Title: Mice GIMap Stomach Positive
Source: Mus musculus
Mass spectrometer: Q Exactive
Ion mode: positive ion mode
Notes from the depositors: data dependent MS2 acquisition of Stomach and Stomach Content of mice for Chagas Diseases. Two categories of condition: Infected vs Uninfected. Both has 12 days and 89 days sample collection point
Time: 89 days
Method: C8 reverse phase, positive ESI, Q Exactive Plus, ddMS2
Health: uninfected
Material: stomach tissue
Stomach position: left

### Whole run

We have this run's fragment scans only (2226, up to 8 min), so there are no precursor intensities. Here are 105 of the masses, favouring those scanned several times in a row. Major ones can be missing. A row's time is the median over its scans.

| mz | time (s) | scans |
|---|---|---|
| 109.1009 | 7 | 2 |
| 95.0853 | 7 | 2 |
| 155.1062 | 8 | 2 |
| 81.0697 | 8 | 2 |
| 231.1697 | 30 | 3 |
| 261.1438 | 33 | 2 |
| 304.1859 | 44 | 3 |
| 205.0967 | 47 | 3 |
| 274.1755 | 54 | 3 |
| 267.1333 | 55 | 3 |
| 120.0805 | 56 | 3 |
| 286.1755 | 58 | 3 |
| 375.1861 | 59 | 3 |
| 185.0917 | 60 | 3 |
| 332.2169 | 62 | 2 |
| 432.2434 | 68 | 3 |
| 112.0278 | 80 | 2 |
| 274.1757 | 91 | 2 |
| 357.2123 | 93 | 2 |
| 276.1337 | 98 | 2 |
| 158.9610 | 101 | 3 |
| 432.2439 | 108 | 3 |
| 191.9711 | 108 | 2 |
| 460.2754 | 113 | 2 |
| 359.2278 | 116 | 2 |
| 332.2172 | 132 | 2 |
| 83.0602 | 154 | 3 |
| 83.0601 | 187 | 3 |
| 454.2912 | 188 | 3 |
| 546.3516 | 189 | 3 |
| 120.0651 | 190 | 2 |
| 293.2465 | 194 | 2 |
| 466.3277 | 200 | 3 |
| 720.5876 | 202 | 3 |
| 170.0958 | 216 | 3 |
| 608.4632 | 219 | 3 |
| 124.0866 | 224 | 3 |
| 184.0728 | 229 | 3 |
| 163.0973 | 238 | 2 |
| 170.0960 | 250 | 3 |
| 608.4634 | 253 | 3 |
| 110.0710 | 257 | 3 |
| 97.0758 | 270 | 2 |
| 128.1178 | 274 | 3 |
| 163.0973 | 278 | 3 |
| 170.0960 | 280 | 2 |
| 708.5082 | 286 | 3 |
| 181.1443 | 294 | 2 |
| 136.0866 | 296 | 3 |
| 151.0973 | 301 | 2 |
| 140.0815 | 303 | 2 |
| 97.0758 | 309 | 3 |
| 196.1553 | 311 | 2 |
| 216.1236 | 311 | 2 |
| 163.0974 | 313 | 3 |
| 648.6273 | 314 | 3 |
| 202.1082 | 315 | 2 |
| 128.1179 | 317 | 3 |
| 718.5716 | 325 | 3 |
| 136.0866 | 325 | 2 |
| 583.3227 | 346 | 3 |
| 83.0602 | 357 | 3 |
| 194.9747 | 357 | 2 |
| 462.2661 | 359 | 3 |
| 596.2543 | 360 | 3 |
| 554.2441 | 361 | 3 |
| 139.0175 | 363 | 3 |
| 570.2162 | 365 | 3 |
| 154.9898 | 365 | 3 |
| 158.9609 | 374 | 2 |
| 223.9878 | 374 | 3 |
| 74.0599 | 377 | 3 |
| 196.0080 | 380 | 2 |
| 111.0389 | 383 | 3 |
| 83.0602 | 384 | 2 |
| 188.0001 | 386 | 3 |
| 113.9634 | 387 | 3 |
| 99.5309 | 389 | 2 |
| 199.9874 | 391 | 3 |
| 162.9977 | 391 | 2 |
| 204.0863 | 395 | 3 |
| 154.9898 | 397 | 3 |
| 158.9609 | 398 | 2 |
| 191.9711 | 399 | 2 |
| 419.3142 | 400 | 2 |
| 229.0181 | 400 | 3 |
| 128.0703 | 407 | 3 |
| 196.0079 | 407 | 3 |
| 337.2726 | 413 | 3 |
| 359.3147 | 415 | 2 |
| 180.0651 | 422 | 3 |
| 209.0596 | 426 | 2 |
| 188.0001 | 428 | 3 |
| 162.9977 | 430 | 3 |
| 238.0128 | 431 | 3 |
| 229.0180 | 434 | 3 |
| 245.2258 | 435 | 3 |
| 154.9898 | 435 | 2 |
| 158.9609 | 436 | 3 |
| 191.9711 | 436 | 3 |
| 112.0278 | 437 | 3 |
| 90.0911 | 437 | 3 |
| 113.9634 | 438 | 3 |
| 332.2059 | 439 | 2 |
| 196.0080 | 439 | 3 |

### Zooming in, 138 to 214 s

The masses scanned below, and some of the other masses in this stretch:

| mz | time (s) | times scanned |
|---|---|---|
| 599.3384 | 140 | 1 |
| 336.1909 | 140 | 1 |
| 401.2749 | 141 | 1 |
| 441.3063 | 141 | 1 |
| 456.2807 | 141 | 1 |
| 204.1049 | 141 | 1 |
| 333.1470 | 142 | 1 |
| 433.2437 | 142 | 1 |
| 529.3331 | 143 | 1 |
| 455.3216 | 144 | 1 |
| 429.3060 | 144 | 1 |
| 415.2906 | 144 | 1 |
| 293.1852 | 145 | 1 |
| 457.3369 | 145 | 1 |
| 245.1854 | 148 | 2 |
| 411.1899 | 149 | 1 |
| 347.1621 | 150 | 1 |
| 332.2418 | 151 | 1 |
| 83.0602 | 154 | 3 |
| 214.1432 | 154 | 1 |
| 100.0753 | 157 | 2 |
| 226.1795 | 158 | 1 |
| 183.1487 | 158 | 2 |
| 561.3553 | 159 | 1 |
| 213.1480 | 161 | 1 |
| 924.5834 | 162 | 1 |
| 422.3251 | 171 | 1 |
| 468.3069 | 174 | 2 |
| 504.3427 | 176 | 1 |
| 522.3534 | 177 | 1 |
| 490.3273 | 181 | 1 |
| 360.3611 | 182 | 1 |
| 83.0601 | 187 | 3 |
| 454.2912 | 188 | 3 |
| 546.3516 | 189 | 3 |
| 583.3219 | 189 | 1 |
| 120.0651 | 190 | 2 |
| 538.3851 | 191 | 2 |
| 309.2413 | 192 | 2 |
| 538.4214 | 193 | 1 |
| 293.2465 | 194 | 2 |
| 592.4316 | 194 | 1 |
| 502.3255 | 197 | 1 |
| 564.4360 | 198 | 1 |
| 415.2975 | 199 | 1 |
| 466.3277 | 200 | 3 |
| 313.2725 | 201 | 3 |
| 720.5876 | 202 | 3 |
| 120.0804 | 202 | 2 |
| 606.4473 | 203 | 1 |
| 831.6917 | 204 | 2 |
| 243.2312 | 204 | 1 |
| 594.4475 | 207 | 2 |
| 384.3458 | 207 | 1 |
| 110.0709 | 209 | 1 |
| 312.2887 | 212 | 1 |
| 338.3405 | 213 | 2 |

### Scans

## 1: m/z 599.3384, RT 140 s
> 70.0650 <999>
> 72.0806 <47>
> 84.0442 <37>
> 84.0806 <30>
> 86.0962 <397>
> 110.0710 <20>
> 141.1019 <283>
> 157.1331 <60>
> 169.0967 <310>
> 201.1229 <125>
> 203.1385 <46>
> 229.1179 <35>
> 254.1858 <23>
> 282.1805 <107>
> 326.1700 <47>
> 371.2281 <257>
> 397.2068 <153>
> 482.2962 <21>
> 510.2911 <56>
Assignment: Ion C27H47N6O9+, likely [M+H]+ of C27H46N6O9; structure open. Class: Polypeptides.
Annotated peaks: 510.2911 = C24H40N5O7+ | 397.2068 = C18H29N4O6+ | 371.2281 = C17H31N4O5+ | 326.1700 = C15H24N3O5+ | 282.1805 = C14H24N3O3+ | 203.1385 = C9H19N2O3+ | 201.1229 = C9H17N2O3+ | 169.0967 = C8H13N2O2+ | 157.1331 = C8H17N2O+ | 141.1019 = C7H13N2O+ | 86.0962 = C5H12N+ | 72.0806 = C4H10N+ | 70.0650 = C4H8N+

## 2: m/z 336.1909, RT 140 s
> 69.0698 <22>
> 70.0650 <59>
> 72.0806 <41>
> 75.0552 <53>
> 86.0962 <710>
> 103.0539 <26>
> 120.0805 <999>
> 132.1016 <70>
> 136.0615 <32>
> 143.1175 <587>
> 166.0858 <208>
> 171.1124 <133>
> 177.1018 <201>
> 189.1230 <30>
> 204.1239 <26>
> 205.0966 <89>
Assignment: [M+H]+ of C17H25N3O4; a weak lead is Gly-Leu-Phe, CC(C)CC(NC(=O)CN)C(=O)NC(Cc1ccccc1)C(=O)O or something close to it.
Annotated peaks: 205.0966 = C11H13N2O2+ | 177.1018 = C10H13N2O+ | 171.1124 = C8H15N2O2+ | 166.0858 = C9H12NO2+ | 143.1175 = C7H15N2O+ | 132.1016 = C6H14NO2+ | 120.0805 = C8H10N+ | 86.0962 = C5H12N+ | 75.0552 = C2H7N2O+ | 72.0806 = C4H10N+ | 70.0650 = C4H8N+
Chance of each structure for C17H25N3O4 [M+H]+: Gly-Leu-Phe, CC(C)CC(NC(=O)CN)C(=O)NC(Cc1ccccc1)C(=O)O 29% | Gly-Phe-Leu, CC(C)CC(NC(=O)C(Cc1ccccc1)NC(=O)CN)C(=O)O 5% | Gly-Phe-Ile, CCC(C)C(NC(=O)C(Cc1ccccc1)NC(=O)CN)C(=O)O 5% | Gly-Ile-Phe, CCC(C)C(NC(=O)CN)C(=O)NC(Cc1ccccc1)C(=O)O 5% | something else 56%

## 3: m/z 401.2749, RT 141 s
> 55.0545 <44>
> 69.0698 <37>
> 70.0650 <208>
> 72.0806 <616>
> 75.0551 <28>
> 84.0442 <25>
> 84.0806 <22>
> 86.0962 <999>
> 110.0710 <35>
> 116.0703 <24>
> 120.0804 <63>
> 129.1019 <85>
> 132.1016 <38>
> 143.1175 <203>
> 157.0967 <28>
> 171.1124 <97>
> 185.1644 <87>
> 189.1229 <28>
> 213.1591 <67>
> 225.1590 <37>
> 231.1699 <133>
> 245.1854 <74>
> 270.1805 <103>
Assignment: Ion C19H37N4O5+, likely [M+H]+ of C19H36N4O5; structure open. Class: Polypeptides.
Annotated peaks: 270.1805 = C13H24N3O3+ | 245.1854 = C12H25N2O3+ | 231.1699 = C11H23N2O3+ | 213.1591 = C11H21N2O2+ | 185.1644 = C10H21N2O+ | 171.1124 = C8H15N2O2+ | 143.1175 = C7H15N2O+ | 129.1019 = C6H13N2O+ | 120.0804 = C8H10N+ | 86.0962 = C5H12N+ | 72.0806 = C4H10N+ | 70.0650 = C4H8N+ | 55.0545 = C4H7+

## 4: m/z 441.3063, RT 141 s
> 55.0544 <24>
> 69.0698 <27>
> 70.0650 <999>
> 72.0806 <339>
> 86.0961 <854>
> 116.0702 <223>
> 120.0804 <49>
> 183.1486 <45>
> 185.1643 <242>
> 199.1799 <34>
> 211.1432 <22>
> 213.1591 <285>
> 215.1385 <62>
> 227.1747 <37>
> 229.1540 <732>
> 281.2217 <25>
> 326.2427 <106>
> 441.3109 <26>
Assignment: Ion C22H41N4O5+, likely [M+H]+ of C22H40N4O5; structure open. Class: Polypeptides.
Annotated peaks: 441.3109 = C22H41N4O5+ precursor | 326.2427 = C17H32N3O3+ | 229.1540 = C11H21N2O3+ | 215.1385 = C10H19N2O3+ | 213.1591 = C11H21N2O2+ | 185.1643 = C10H21N2O+ | 183.1486 = C10H19N2O+ | 120.0804 = C8H10N+ | 116.0702 = C5H10NO2+ | 86.0961 = C5H12N+ | 72.0806 = C4H10N+ | 70.0650 = C4H8N+

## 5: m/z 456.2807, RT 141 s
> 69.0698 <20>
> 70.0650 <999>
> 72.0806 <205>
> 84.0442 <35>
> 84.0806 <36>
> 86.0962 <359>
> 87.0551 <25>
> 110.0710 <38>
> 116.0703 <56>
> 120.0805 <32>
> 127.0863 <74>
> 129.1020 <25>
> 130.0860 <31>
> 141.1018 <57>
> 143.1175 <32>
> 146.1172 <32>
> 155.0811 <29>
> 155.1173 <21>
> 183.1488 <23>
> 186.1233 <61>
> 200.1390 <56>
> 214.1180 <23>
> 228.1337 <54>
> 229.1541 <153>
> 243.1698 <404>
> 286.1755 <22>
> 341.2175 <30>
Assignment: Ion C21H38N5O6+, likely [M+H]+ of C21H37N5O6; structure open. Class: Polypeptides.
Annotated peaks: 243.1698 = C12H23N2O3+ | 229.1541 = C11H21N2O3+ | 228.1337 = C10H18N3O3+ | 200.1390 = C9H18N3O2+ | 186.1233 = C8H16N3O2+ | 141.1018 = C7H13N2O+ | 127.0863 = C6H11N2O+ | 116.0703 = C5H10NO2+ | 86.0962 = C5H12N+ | 72.0806 = C4H10N+ | 70.0650 = C4H8N+
Chance of each structure for C21H37N5O6 [M+H]+: COC(=O)C(CC(C)C)NC(=O)C1CCCN1C(=O)C(NC(=O)C(N)CC(N)=O)C(C)C (in silico) 16% | something else 84%

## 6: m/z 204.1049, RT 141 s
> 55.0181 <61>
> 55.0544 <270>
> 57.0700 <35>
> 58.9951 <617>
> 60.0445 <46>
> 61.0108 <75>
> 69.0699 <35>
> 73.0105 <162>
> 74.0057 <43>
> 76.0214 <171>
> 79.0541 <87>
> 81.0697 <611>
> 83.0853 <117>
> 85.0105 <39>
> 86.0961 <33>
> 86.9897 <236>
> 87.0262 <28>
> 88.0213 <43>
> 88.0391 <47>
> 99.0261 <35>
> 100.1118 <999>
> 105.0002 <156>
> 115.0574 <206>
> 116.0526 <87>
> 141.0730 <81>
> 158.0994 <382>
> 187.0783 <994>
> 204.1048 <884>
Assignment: Composition C9H18NO2S+; not identified further. Class: Carboxylic acids and derivatives.
Annotated peaks: 204.1048 = C9H18NO2S+ precursor | 187.0783 = C9H15O2S+ | 158.0994 = C8H16NS+ | 141.0730 = C8H13S+ | 116.0526 = C5H10NS+ | 115.0574 = C6H11S+ | 105.0002 = C3H5O2S+ | 100.1118 = C6H14N+ | 88.0391 = C3H6NO2+ | 88.0213 = C3H6NS+ | 86.9897 = C3H3OS+ | 83.0853 = C6H11+ | 81.0697 = C6H9+ | 79.0541 = C6H7+ | 76.0214 = C2H6NS+ | 74.0057 = C2H4NS+ | 73.0105 = C3H5S+ | 61.0108 = C2H5S+ | 60.0445 = C2H6NO+ | 58.9951 = C2H3S+ | 55.0544 = C4H7+ | 55.0181 = C3H3O+

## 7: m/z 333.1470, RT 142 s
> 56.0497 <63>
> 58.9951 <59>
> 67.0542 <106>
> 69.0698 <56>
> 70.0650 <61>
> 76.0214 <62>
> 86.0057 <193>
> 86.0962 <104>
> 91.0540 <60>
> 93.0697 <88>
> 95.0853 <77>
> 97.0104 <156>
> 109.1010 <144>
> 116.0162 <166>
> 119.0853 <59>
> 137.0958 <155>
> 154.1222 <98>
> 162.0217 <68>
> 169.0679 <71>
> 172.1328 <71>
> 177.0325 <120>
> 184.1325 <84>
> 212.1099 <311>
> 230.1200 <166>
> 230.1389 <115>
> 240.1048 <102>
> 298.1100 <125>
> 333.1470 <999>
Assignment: Best ion formula, uncertain: C14H25N2O5S+.
Annotated peaks: 333.1470 = C14H25N2O5S+ precursor | 298.1100 = C14H20NO4S+ | 240.1048 = C12H18NO2S+ | 230.1389 = C11H20NO4+ | 230.1200 = C11H20NO2S+ | 212.1099 = C11H18NOS+ | 184.1325 = C10H18NO2+ | 172.1328 = C9H18NO2+ | 169.0679 = C9H13OS+ | 162.0217 = C5H8NO3S+ | 154.1222 = C9H16NO+ | 137.0958 = C9H13O+ | 119.0853 = C9H11+ | 116.0162 = C4H6NOS+ | 109.1010 = C8H13+ | 97.0104 = C5H5S+ | 95.0853 = C7H11+ | 93.0697 = C7H9+ | 91.0540 = C7H7+ | 86.0962 = C5H12N+ | 86.0057 = C3H4NS+ | 76.0214 = C2H6NS+ | 70.0650 = C4H8N+ | 69.0698 = C5H9+ | 67.0542 = C5H7+ | 58.9951 = C2H3S+ | 56.0497 = C3H6N+

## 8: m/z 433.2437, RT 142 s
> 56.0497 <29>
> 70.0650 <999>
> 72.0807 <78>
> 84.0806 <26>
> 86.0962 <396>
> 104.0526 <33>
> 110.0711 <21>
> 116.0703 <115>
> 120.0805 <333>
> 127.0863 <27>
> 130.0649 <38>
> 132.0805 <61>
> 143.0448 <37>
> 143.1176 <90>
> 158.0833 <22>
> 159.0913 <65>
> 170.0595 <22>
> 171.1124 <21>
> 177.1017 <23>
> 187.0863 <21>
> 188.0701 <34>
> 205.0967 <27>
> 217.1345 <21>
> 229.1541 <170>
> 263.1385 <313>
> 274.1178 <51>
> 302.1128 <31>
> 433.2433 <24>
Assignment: Ion C22H33N4O5+, likely [M+H]+ of C22H32N4O5; structure open. Class: Polypeptides.
Annotated peaks: 433.2433 = C22H33N4O5+ precursor | 274.1178 = C14H16N3O3+ | 263.1385 = C14H19N2O3+ | 229.1541 = C11H21N2O3+ | 159.0913 = C10H11N2+ | 143.1176 = C7H15N2O+ | 132.0805 = C9H10N+ | 120.0805 = C8H10N+ | 116.0703 = C5H10NO2+ | 86.0962 = C5H12N+ | 72.0807 = C4H10N+ | 70.0650 = C4H8N+
Chance of each structure for C22H32N4O5 [M+H]+: CCC(C)C(NC(=O)CN)C(=O)N1CCCC1C(=O)NC(Cc1ccccc1)C(=O)O (in silico) 8% | CCC(C)C(N)C(=O)NCC(=O)N1CCCC1C(=O)NC(Cc1ccccc1)C(=O)O (in silico) 3% | something else 89%

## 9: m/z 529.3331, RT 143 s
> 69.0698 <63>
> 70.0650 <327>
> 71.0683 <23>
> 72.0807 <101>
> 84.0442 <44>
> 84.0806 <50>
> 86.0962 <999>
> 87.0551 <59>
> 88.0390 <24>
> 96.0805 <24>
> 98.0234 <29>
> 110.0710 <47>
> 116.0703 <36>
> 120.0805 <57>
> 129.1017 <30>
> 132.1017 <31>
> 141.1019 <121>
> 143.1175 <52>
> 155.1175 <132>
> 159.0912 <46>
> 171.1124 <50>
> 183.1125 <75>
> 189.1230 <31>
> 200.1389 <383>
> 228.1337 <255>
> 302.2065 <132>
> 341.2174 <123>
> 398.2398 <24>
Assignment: Ion C24H45N6O7+, likely [M+H]+ of C24H44N6O7; structure open.
Annotated peaks: 341.2174 = C16H29N4O4+ | 302.2065 = C14H28N3O4+ | 228.1337 = C10H18N3O3+ | 200.1389 = C9H18N3O2+ | 183.1125 = C9H15N2O2+ | 171.1124 = C8H15N2O2+ | 159.0912 = C10H11N2+ | 155.1175 = C8H15N2O+ | 143.1175 = C7H15N2O+ | 141.1019 = C7H13N2O+ | 120.0805 = C8H10N+ | 110.0710 = C5H8N3+ | 87.0551 = C3H7N2O+ | 86.0962 = C5H12N+ | 84.0806 = C5H10N+ | 84.0442 = C4H6NO+ | 72.0807 = C4H10N+ | 70.0650 = C4H8N+ | 69.0698 = C5H9+

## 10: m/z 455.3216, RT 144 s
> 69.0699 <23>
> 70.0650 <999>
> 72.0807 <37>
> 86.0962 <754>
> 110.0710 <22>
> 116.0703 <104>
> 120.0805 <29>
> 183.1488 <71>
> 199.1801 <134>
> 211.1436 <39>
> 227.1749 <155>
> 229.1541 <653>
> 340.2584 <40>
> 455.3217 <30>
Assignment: Ion C23H43N4O5+, likely [M+H]+ of C23H42N4O5; structure open. Class: Polypeptides.
Annotated peaks: 455.3217 = C23H43N4O5+ precursor | 229.1541 = C11H21N2O3+ | 227.1749 = C12H23N2O2+ | 199.1801 = C11H23N2O+ | 183.1488 = C10H19N2O+ | 116.0703 = C5H10NO2+ | 86.0962 = C5H12N+ | 70.0650 = C4H8N+

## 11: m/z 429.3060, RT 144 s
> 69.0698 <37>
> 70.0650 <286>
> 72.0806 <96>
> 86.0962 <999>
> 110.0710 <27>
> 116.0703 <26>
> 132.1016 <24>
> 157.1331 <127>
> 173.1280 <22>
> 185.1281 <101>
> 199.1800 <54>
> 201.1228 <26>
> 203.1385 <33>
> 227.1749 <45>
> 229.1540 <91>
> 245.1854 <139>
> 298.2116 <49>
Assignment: Ion C21H41N4O5+, likely [M+H]+ of C21H40N4O5; structure open. Class: Polypeptides.
Annotated peaks: 298.2116 = C15H28N3O3+ | 245.1854 = C12H25N2O3+ | 229.1540 = C11H21N2O3+ | 227.1749 = C12H23N2O2+ | 199.1800 = C11H23N2O+ | 185.1281 = C9H17N2O2+ | 157.1331 = C8H17N2O+ | 86.0962 = C5H12N+ | 72.0806 = C4H10N+ | 70.0650 = C4H8N+

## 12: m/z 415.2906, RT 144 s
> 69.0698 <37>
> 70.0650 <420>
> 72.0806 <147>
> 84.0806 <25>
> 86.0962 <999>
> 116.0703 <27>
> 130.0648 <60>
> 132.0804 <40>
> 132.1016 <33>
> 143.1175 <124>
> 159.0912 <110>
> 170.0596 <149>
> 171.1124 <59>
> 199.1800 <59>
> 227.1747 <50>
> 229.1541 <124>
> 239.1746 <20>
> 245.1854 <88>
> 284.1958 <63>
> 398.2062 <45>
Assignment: Ion C20H39N4O5+, likely [M+H]+ of C20H38N4O5; structure open.
Annotated peaks: 284.1958 = C14H26N3O3+ | 245.1854 = C12H25N2O3+ | 229.1541 = C11H21N2O3+ | 227.1747 = C12H23N2O2+ | 199.1800 = C11H23N2O+ | 171.1124 = C8H15N2O2+ | 170.0596 = C11H8NO+ | 159.0912 = C10H11N2+ | 143.1175 = C7H15N2O+ | 132.0804 = C9H10N+ | 130.0648 = C9H8N+ | 86.0962 = C5H12N+ | 72.0806 = C4H10N+ | 70.0650 = C4H8N+

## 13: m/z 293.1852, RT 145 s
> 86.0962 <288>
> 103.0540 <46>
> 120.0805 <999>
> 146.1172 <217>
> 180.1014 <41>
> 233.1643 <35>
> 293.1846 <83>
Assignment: Ion C16H25N2O3+, likely [M+H]+ of C16H24N2O3; structure open. Class: Carboxylic acids and derivatives.
Annotated peaks: 293.1846 = C16H25N2O3+ precursor | 180.1014 = C10H14NO2+ | 146.1172 = C7H16NO2+ | 120.0805 = C8H10N+ | 103.0540 = C8H7+ | 86.0962 = C5H12N+
Chance of each structure for C16H24N2O3 [M+H]+: COC(=O)C(CC(C)C)NC(=O)C(N)Cc1ccccc1 46% | COC(=O)C(Cc1ccccc1)NC(=O)C(N)CC(C)C 7% | CCC(C)C(NC(=O)C(N)Cc1ccccc1)C(=O)OC (in silico) 3% | something else 44%

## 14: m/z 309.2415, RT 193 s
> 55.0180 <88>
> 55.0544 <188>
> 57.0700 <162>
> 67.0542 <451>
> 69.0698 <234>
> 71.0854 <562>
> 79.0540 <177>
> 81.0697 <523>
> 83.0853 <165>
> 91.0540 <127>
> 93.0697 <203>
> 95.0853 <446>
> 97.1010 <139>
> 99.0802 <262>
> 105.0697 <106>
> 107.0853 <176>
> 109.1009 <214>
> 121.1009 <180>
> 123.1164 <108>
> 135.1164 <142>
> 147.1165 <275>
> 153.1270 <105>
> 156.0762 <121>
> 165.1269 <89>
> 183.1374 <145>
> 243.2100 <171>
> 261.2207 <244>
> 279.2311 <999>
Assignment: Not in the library, but it fragments like FA 18:2;O offset by +12.0000 = +C. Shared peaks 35, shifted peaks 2. Formula C19H32O3, [M+H]+. The link is tentative.
Annotated peaks: 279.2311 = C18H31O2+ | 261.2207 = C18H29O+ | 243.2100 = C18H27+ | 165.1269 = C11H17O+ | 153.1270 = C10H17O+ | 147.1165 = C11H15+ | 135.1164 = C10H15+ | 123.1164 = C9H15+ | 121.1009 = C9H13+ | 109.1009 = C8H13+ | 107.0853 = C8H11+ | 105.0697 = C8H9+ | 99.0802 = C6H11O+ | 97.1010 = C7H13+ | 95.0853 = C7H11+ | 93.0697 = C7H9+ | 91.0540 = C7H7+ | 83.0853 = C6H11+ | 81.0697 = C6H9+ | 79.0540 = C6H7+ | 71.0854 = C5H11+ | 69.0698 = C5H9+ | 67.0542 = C5H7+ | 57.0700 = C4H9+ | 55.0544 = C4H7+

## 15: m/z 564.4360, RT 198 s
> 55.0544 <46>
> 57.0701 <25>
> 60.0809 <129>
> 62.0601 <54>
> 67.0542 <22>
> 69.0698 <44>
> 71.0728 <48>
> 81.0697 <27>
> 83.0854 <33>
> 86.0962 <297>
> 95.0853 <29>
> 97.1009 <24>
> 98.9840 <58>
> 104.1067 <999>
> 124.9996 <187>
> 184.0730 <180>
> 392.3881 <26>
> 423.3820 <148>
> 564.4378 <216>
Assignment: Ion C30H63NO6P+, likely [M+H]+ of C30H62NO6P; structure open. Class: Glycerophospholipids.
Annotated peaks: 564.4378 = C30H63NO6P+ precursor | 423.3820 = C27H51O3+ | 184.0730 = C5H15NO4P+ | 124.9996 = C2H6O4P+ | 104.1067 = C5H14NO+ | 98.9840 = H4O4P+ | 86.0962 = C5H12N+ | 69.0698 = C5H9+ | 62.0601 = C2H8NO+ | 60.0809 = C3H10N+ | 55.0544 = C4H7+

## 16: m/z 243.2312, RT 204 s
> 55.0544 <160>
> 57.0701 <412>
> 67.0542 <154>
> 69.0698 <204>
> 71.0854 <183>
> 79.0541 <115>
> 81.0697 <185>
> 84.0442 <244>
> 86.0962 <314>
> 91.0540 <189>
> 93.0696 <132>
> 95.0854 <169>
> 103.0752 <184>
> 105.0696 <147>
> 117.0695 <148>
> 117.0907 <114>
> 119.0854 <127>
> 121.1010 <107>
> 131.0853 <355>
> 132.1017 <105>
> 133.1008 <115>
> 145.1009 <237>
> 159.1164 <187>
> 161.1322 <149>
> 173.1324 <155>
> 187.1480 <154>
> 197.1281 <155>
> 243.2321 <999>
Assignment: By mass alone: 117.0907 C6H13O2+, 103.0752 C5H11O2+, 71.0854 C5H11+, 69.0698 C5H9+, 57.0701 C4H9+, 55.0544 C4H7+.

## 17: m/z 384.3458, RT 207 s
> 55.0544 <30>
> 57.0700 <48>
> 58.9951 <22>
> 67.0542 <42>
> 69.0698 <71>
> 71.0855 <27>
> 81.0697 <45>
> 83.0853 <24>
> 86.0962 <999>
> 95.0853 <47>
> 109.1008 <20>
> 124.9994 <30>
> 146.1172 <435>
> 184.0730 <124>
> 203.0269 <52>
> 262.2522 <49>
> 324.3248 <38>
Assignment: Ion C23H46NO3+, likely [M+H]+ of C23H45NO3; structure open. Class: Carboxylic acids and derivatives.
Annotated peaks: 146.1172 = C7H16NO2+ | 95.0853 = C7H11+ | 86.0962 = C5H12N+ | 81.0697 = C6H9+ | 69.0698 = C5H9+ | 67.0542 = C5H7+ | 57.0700 = C4H9+

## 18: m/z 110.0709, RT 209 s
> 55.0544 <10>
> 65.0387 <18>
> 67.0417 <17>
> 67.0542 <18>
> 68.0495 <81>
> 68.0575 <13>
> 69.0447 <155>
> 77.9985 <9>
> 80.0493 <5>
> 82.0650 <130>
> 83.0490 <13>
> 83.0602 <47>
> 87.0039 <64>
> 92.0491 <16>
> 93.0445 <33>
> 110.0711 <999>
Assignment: Composition C5H8N3+; not identified further.
Annotated peaks: 110.0711 = C5H8N3+ precursor | 93.0445 = C5H5N2+ | 83.0602 = C4H7N2+ | 69.0447 = C3H5N2+ | 68.0495 = C4H6N+ | 55.0544 = C4H7+

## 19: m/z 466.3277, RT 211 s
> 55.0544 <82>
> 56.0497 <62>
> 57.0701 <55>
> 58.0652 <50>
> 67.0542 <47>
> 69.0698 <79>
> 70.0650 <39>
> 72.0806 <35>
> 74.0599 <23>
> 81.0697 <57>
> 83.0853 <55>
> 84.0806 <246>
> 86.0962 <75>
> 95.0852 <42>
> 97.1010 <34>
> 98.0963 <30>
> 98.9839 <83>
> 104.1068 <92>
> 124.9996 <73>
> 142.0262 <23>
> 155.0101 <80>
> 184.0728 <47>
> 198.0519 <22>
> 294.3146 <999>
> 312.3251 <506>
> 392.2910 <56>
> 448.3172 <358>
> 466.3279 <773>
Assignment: Ion C23H49NO6P+, likely [M+H]+ of C23H48NO6P; structure open. Class: Glycerophospholipids.
Annotated peaks: 466.3279 = C23H49NO6P+ precursor | 448.3172 = C23H47NO5P+ | 392.2910 = C20H43NO4P+ | 312.3251 = C20H42NO+ | 294.3146 = C20H40N+ | 184.0728 = C5H15NO4P+ | 155.0101 = C3H8O5P+ | 124.9996 = C2H6O4P+ | 104.1068 = C5H14NO+ | 98.9839 = H4O4P+ | 95.0852 = C7H11+ | 86.0962 = C5H12N+ | 84.0806 = C5H10N+ | 83.0853 = C6H11+ | 81.0697 = C6H9+ | 69.0698 = C5H9+ | 67.0542 = C5H7+ | 58.0652 = C3H8N+ | 57.0701 = C4H9+ | 56.0497 = C3H6N+ | 55.0544 = C4H7+

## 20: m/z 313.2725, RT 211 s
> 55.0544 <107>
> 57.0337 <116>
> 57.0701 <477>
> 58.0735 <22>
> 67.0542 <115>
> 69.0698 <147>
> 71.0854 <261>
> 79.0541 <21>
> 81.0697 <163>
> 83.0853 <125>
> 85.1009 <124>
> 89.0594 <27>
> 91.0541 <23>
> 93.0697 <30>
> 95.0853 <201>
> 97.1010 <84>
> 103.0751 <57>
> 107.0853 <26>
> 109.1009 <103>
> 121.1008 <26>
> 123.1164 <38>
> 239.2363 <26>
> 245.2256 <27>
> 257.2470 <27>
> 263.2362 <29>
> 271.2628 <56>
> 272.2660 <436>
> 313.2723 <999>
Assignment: Composition C19H37O3+; not identified further. Class: Glycerolipids.
Annotated peaks: 313.2723 = C19H37O3+ precursor | 271.2628 = C17H35O2+ | 263.2362 = C18H31O+ | 257.2470 = C16H33O2+ | 245.2256 = C18H29+ | 239.2363 = C16H31O+ | 123.1164 = C9H15+ | 121.1008 = C9H13+ | 109.1009 = C8H13+ | 107.0853 = C8H11+ | 103.0751 = C5H11O2+ | 97.1010 = C7H13+ | 95.0853 = C7H11+ | 93.0697 = C7H9+ | 91.0541 = C7H7+ | 85.1009 = C6H13+ | 83.0853 = C6H11+ | 81.0697 = C6H9+ | 79.0541 = C6H7+ | 71.0854 = C5H11+ | 69.0698 = C5H9+ | 67.0542 = C5H7+ | 57.0701 = C4H9+ | 57.0337 = C3H5O+ | 55.0544 = C4H7+

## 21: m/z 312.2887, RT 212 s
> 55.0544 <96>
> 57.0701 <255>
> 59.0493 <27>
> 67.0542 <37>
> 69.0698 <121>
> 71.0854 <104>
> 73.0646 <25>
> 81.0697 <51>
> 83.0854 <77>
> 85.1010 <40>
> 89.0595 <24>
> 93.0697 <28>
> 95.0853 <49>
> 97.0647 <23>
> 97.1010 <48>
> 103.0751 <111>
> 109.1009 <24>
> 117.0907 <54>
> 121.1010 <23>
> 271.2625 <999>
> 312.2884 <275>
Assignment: Best ion formula, uncertain: C19H38NO2+.
Annotated peaks: 312.2884 = C19H38NO2+ precursor | 271.2625 = C17H35O2+ | 117.0907 = C6H13O2+ | 103.0751 = C5H11O2+ | 97.1010 = C7H13+ | 95.0853 = C7H11+ | 85.1010 = C6H13+ | 83.0854 = C6H11+ | 81.0697 = C6H9+ | 71.0854 = C5H11+ | 69.0698 = C5H9+ | 57.0701 = C4H9+ | 55.0544 = C4H7+

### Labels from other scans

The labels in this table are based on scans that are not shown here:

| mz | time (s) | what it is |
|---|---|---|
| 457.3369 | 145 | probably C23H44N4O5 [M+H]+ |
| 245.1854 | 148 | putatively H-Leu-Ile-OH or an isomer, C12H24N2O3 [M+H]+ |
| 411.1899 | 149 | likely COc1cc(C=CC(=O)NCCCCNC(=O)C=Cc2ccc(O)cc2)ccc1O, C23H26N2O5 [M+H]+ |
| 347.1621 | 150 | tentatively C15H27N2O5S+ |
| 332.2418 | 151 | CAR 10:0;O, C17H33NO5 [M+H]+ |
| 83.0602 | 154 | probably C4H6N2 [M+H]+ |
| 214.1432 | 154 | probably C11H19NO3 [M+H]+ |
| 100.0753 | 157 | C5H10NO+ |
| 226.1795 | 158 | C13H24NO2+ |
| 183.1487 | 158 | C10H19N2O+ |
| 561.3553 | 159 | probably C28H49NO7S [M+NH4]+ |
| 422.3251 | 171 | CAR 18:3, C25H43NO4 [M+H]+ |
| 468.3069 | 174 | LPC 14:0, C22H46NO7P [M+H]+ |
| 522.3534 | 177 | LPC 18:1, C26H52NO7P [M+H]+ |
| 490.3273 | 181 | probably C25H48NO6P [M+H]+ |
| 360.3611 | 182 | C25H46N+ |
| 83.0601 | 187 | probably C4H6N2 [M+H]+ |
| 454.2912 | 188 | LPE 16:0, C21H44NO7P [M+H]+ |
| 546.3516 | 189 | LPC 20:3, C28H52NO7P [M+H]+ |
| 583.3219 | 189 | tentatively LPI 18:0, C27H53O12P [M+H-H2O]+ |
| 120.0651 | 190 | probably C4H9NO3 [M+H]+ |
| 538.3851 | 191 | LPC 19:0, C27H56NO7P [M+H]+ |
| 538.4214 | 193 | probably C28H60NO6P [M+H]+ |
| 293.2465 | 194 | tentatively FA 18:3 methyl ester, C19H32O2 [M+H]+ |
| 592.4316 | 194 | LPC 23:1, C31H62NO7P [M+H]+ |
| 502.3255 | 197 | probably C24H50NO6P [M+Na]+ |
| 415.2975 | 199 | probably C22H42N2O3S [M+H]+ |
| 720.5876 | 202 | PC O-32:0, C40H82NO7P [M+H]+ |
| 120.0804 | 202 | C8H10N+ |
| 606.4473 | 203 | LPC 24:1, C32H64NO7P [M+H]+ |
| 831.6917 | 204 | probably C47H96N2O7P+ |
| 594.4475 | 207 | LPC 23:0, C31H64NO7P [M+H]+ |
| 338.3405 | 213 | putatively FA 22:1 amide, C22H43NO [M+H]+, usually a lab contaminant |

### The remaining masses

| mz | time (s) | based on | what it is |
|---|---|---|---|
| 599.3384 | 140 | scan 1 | probably C27H46N6O9 [M+H]+ |
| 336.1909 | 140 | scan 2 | tentatively Gly-Leu-Phe or an isomer, C17H25N3O4 [M+H]+ |
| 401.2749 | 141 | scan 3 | probably C19H36N4O5 [M+H]+ |
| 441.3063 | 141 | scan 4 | probably C22H40N4O5 [M+H]+ |
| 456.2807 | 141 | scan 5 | probably C21H37N5O6 [M+H]+ |
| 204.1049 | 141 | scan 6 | C9H18NO2S+ |
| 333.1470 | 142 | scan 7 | tentatively C14H25N2O5S+ |
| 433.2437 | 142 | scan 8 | probably C22H32N4O5 [M+H]+ |
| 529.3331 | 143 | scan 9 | probably C24H44N6O7 [M+H]+ |
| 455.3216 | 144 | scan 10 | probably C23H42N4O5 [M+H]+ |
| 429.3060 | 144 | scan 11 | probably C21H40N4O5 [M+H]+ |
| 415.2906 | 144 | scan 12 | probably C20H38N4O5 [M+H]+ |
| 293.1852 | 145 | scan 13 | probably C16H24N2O3 [M+H]+ |
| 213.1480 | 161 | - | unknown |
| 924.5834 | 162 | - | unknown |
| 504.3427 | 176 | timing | probably [M+H-H2O]+ of the molecule that gives 522.3534 (LPC 18:1) |
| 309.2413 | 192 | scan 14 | probably C19H32O3 [M+H]+ |
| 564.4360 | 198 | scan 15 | probably C30H62NO6P [M+H]+ |
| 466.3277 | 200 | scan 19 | probably C23H48NO6P [M+H]+ |
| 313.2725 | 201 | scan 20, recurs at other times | C19H37O3+ (perhaps background, or a peak's tail) |
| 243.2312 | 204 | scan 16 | unknown |
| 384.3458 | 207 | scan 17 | probably C23H45NO3 [M+H]+ |
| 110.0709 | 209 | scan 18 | C5H8N3+ |
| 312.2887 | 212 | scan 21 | tentatively C19H38NO2+ |

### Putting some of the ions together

- At 177 s, 2 masses probably come from one molecule, LPC 18:1 (C26H52NO7P): 522.3534 [M+H]+ and 504.3427 [M+H-H2O]+.